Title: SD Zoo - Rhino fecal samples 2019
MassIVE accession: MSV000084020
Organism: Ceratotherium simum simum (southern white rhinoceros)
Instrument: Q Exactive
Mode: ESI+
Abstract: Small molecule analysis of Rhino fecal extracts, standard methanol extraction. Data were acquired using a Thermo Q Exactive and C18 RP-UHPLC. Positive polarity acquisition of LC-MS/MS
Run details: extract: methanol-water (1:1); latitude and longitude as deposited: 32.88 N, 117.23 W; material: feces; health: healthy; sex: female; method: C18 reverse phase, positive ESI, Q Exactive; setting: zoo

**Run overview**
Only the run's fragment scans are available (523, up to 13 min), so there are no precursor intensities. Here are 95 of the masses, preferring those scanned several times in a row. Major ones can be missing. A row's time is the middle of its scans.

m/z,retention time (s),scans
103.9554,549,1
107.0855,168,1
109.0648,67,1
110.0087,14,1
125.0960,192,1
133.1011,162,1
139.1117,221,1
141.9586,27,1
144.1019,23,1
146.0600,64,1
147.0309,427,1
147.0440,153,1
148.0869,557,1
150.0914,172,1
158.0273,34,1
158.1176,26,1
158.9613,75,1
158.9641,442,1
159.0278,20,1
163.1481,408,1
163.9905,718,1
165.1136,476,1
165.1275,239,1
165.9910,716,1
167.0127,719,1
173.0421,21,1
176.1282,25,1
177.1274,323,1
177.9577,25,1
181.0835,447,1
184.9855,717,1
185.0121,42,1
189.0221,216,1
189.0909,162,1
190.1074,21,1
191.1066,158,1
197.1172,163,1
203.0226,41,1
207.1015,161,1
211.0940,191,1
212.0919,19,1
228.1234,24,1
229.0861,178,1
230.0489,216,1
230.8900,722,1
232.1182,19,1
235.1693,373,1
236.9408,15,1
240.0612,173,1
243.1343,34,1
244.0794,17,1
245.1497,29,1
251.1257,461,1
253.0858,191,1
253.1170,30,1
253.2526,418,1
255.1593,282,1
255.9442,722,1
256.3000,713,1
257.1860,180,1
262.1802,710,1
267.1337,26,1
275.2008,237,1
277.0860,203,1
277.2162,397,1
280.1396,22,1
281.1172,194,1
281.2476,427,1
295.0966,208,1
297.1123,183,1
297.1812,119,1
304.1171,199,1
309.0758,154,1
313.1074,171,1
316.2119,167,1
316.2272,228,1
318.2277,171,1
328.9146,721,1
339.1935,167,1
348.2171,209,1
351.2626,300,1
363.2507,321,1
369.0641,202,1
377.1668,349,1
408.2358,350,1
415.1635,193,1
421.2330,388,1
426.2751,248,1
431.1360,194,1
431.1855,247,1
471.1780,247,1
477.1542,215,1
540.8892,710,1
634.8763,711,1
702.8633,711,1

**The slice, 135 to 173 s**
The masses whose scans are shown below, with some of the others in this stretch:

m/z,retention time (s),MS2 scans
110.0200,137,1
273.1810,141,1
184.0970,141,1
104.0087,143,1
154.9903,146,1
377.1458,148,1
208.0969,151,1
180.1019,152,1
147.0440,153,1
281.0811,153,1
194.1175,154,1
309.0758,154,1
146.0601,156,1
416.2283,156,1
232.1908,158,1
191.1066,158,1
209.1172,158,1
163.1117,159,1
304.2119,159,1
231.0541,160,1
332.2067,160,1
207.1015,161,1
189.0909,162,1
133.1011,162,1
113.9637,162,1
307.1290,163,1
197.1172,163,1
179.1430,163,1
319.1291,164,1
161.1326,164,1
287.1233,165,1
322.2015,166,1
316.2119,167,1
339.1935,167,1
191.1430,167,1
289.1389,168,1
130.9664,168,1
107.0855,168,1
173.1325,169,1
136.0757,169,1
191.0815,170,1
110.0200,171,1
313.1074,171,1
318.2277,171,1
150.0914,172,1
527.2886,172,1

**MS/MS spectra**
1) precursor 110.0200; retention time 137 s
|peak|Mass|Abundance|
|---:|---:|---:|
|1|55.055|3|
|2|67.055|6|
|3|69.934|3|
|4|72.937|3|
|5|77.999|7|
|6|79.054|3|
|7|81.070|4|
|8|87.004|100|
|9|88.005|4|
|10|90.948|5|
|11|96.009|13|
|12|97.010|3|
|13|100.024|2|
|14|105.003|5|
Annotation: Likely inorganic or metal-containing ion. This scan alone may not settle the call. Estimated probability 0.90.

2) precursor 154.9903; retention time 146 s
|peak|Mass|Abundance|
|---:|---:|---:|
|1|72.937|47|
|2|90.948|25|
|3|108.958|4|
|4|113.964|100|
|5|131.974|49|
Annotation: Likely inorganic or metal-containing ion. Estimated probability 0.80.

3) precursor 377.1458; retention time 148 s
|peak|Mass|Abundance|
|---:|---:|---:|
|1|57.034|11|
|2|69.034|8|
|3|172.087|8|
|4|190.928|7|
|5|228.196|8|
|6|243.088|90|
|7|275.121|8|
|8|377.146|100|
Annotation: Likely Riboflavin, Cc1cc2nc3c(=O)[nH]c(=O)nc-3n(CC(O)C(O)C(O)CO)c2cc1C (C17H20N4O6, [M+H]+). Estimated probability 0.88. Class: Pteridines and derivatives.
Candidates for C17H20N4O6 [M+H]+, with the chance of each: Riboflavin, Cc1cc2nc3c(=O)[nH]c(=O)nc-3n(CC(O)C(O)C(O)CO)c2cc1C: 0.88 | none of these: 0.12
Fragment ions: 57.034: C3H5O+ | 69.034: C4H5O+ | 172.087: C10H10N3+ | 243.088: C12H11N4O2+ | 377.146: C17H21N4O6+ precursor

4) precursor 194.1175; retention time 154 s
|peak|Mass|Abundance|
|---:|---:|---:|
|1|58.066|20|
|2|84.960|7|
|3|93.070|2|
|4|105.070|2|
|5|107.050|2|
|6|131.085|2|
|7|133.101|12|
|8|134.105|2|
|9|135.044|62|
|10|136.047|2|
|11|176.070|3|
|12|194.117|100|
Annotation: [M]+ of C11H16NO2; best candidate, uncertain: (4-carboxyphenyl)methyl-trimethylazanium, C[N+](C)(C)Cc1ccc(C(=O)O)cc1. Estimated probability 0.55.
Candidates for C11H16NO2 [M]+, with the chance of each: (4-carboxyphenyl)methyl-trimethylazanium, C[N+](C)(C)Cc1ccc(C(=O)O)cc1: 0.55 | (3-carboxyphenyl)methyl-trimethylazanium, C[N+](C)(C)Cc1cccc(C(=O)O)c1: 0.06 | none of these: 0.39
Fragment ions: 58.066: C3H8N+ | 133.101: C10H13+ (loss of CH3NO2) | 135.044: C8H7O2+ (loss of C3H9N) | 194.117: C11H16NO2+ precursor

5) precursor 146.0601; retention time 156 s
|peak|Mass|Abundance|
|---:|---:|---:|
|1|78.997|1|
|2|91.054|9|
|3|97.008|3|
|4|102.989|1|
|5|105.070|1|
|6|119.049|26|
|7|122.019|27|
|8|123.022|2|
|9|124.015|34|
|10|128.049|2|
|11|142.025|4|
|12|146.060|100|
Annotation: Ion formula C9H8NO+; adduct and structure open.

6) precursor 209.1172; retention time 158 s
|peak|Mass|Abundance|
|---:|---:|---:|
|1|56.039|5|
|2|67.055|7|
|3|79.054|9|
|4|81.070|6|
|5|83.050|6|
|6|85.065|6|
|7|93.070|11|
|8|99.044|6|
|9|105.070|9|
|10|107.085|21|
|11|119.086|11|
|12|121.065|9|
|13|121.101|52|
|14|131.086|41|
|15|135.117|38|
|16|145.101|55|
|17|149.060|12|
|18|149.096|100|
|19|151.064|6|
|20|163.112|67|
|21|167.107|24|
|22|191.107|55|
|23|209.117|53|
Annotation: [M+H-H2O]+ of C12H18O4; a weak lead is 12-hydroxyjasmonic acid, O=C(O)CC1CCC(=O)C1CC=CCCO or something close to it. Estimated probability 0.62.
Candidates for C12H18O4 [M+H-H2O]+, with the chance of each: 12-hydroxyjasmonic acid, O=C(O)CC1CCC(=O)C1CC=CCCO: 0.22 | 4'-hydroxyjasmonic acid, CC(O)C=CCC1C(=O)CCC1CC(=O)O: 0.06 | none of these: 0.72
Fragment ions: 67.055: C5H7+ | 79.054: C6H7+ | 81.070: C6H9+ | 83.050: C5H7O+ | 85.065: C5H9O+ | 93.070: C7H9+ | 99.044: C5H7O2+ | 105.070: C8H9+ | 107.085: C8H11+ | 119.086: C9H11+ (loss of C3H6O3) | 121.065: C8H9O+ (loss of C4H8O2) | 121.101: C9H13+ (loss of C3H4O3) | 131.086: C10H11+ (loss of C2H6O3) | 135.117: C10H15+ (loss of C2H2O3) | 145.101: C11H13+ (loss of CH2O2 + H2O) | 149.060: C9H9O2+ (loss of C3H8O) | 149.096: C10H13O+ (loss of C2H4O2) | 163.112: C11H15O+ (loss of CH2O2) | 167.107: C10H15O2+ (loss of C2H2O) | 191.107: C12H15O2+ (loss of H2O) | 209.117: C12H17O3+ precursor

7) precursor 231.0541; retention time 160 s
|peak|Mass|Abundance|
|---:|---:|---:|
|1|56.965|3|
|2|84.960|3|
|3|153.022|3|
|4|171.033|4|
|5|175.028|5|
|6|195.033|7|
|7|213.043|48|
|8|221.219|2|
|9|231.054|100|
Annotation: Likely metal adduct ion. Estimated probability 0.95.

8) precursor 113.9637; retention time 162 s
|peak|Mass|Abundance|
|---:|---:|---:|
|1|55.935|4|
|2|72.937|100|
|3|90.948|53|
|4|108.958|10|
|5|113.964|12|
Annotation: Likely iron adduct ion: FeC2H4NO+. Estimated probability 0.97.

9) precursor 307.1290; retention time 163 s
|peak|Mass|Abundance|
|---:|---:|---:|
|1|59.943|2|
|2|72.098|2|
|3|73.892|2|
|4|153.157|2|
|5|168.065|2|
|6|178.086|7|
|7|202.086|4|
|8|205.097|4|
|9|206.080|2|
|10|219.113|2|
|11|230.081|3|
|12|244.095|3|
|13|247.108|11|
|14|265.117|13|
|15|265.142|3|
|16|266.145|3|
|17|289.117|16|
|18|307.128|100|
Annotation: Likely formula C15H18N2O5 ([M+H]+, ion C15H19N2O5+).

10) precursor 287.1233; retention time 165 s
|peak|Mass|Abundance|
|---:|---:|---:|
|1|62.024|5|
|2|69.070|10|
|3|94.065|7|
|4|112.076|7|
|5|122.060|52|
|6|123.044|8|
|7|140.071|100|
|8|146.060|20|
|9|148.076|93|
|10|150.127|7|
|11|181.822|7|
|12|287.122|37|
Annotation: Candidate ion formulas, none certain: C12H19N2O6+ 0.58. Top candidate: [M+H]+ of C12H18N2O6. Assuming C12H19N2O6+: fragments: 148.076 C9H10NO+, 146.060 C9H8NO+, 140.071 C7H10NO2+, 123.044 C7H7O2+, 122.060 C7H8NO+, 112.076 C6H10NO+, 94.065 C6H8N+, 69.070 C5H9+, 62.024 CH4NO2+.

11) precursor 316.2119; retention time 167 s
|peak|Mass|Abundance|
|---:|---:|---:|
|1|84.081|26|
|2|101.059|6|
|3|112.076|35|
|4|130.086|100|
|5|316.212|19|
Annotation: Likely formula C16H29NO5 ([M+H]+, ion C16H30NO5+). Estimated probability 0.73.
Fragment ions: 84.081: C5H10N+ | 101.059: C5H9O2+ | 112.076: C6H10NO+ | 130.086: C6H12NO2+ | 316.212: C16H30NO5+ precursor

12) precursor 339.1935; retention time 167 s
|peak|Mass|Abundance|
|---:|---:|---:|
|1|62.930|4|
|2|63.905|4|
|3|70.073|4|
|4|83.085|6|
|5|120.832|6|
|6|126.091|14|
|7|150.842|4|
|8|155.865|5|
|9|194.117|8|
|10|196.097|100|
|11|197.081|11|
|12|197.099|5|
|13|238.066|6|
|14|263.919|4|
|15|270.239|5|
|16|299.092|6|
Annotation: Small ions: 126.091 C7H12NO+, 83.085 C6H11+.

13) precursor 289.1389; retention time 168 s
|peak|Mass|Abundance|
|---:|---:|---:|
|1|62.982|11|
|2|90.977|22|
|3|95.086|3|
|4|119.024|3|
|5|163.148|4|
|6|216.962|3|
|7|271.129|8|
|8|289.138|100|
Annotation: Mass differences fit H2O to 271.129. Small ions: 95.086 C7H11+.

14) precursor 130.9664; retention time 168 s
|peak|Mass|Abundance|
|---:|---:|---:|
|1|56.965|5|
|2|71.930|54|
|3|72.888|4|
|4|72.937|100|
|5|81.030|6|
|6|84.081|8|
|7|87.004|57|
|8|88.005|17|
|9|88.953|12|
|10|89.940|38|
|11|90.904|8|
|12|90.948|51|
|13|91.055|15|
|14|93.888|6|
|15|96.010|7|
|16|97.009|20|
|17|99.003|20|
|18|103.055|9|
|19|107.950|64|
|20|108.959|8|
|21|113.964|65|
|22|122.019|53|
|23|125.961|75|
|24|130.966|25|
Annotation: Likely iron adduct ion: FeC2H5NO2+. Estimated probability 0.97.

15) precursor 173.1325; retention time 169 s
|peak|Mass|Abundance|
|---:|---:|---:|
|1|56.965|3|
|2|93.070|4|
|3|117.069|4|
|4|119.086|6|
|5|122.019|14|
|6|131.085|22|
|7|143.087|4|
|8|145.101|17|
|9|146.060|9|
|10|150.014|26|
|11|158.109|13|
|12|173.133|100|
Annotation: Ion formula C13H17+; adduct and structure open. Estimated probability 1.00.
Candidates, with the chance of each: 4,6,7-trimethyl-1,2,3,4-tetrahydronaphthalen-1-ol, Cc1cc2c(cc1C)C(O)CCC2C as [M+H-H2O]+: 0.10 | 2,2,4,7-tetramethyl-1,3-dihydroinden-1-ol, Cc1ccc(C)c2c1CC(C)(C)C2O as [M+H-H2O]+: 0.04 | 1,1,6-Trimethyl-1,2-dihydronaphthalene, Cc1ccc2c(c1)C=CCC2(C)C as [M+H]+: 0.03 | none of these: 0.83
Fragment ions: 93.070: C7H9+ (loss of C6H8) | 117.069: C9H9+ (loss of C4H8) | 119.086: C9H11+ (loss of C4H6) | 131.085: C10H11+ (loss of C3H6) | 143.087: C11H11+ (loss of C2H6) | 145.101: C11H13+ (loss of C2H4) | 158.109: C12H14+• | 173.133: C13H17+ precursor

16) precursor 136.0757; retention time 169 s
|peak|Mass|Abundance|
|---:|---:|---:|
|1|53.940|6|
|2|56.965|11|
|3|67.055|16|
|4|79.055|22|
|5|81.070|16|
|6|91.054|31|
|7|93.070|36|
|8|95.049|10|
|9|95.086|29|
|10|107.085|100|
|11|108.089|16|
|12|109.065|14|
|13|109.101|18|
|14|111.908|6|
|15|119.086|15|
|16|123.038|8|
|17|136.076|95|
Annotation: Ion formula C8H10NO+; adduct and structure open.

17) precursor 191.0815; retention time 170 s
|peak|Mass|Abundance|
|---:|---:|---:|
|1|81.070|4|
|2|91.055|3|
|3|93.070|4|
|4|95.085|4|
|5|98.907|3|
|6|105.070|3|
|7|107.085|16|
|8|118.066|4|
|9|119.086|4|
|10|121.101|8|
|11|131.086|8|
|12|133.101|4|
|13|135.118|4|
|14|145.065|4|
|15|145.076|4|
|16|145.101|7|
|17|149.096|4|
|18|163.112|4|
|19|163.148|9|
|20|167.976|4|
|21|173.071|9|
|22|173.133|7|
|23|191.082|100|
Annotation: Ion formula C10H11N2O2+; adduct and structure open.

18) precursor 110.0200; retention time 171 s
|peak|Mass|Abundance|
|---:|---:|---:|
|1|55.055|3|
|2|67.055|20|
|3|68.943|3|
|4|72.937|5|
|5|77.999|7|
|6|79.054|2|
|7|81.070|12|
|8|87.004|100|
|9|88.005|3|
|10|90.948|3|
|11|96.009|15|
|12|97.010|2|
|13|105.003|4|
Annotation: Likely inorganic or metal-containing ion. This scan alone may not settle the call. Estimated probability 0.90.

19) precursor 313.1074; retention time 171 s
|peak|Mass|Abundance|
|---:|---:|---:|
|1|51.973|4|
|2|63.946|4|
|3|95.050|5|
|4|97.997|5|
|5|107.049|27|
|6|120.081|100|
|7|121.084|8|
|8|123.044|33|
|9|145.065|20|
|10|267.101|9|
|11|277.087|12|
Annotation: Mass differences fit 2 H2O to 277.087. Small ions: 123.044 C7H7O2+, 120.081 C8H10N+, 107.049 C7H7O+. Possible markers: 120.081 (phenylalanine immonium).

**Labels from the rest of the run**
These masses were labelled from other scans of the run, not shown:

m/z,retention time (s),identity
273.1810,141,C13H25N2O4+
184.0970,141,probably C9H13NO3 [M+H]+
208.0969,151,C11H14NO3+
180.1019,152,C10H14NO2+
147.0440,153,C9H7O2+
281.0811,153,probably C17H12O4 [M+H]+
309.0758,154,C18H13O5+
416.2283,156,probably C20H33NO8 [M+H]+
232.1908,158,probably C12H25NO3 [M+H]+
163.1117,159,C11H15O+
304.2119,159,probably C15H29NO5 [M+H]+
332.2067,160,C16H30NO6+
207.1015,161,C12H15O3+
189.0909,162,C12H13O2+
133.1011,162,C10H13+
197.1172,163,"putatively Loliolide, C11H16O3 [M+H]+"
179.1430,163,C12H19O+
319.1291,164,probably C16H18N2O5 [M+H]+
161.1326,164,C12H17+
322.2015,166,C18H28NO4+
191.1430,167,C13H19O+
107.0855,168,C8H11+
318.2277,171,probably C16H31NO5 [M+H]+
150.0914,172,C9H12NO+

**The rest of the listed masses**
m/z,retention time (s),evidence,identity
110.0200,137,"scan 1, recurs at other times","probably an inorganic or metal-containing ion (perhaps background, or a peak's tail)"
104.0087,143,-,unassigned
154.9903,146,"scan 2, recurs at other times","probably an inorganic or metal-containing ion (perhaps background, or a peak's tail)"
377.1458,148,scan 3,"likely Riboflavin, C17H20N4O6 [M+H]+"
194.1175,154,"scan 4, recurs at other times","tentatively (4-carboxyphenyl)methyl-trimethylazanium, C11H16NO2 [M]+, usually a lab contaminant (perhaps background, or a peak's tail)"
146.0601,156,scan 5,probably C9H8NO+
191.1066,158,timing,probably [M+H-2H2O]+ of the molecule that gives 209.1172 (tentatively 12-hydroxyjasmonic acid or an isomer)
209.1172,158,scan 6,"tentatively 12-hydroxyjasmonic acid or an isomer, C12H18O4 [M+H-H2O]+"
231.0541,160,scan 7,probably a metal adduct ion
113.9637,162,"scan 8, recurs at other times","probably an iron adduct ion (perhaps background, or a peak's tail)"
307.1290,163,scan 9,probably C15H18N2O5 [M+H]+
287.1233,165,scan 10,unassigned
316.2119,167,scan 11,probably C16H29NO5 [M+H]+
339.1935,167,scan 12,unassigned
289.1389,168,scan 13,unassigned
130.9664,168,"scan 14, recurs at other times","probably an iron adduct ion (perhaps background, or a peak's tail)"
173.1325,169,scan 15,C13H17+
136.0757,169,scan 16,probably C8H10NO+
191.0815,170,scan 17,probably C10H11N2O2+
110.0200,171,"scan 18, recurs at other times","probably an inorganic or metal-containing ion (perhaps background, or a peak's tail)"
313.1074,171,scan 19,unassigned
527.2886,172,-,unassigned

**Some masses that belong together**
- At 158 s, 2 masses probably come from one molecule, tentatively 12-hydroxyjasmonic acid or an isomer (C12H18O4): 209.1172 [M+H-H2O]+ and 191.1066 [M+H-2H2O]+.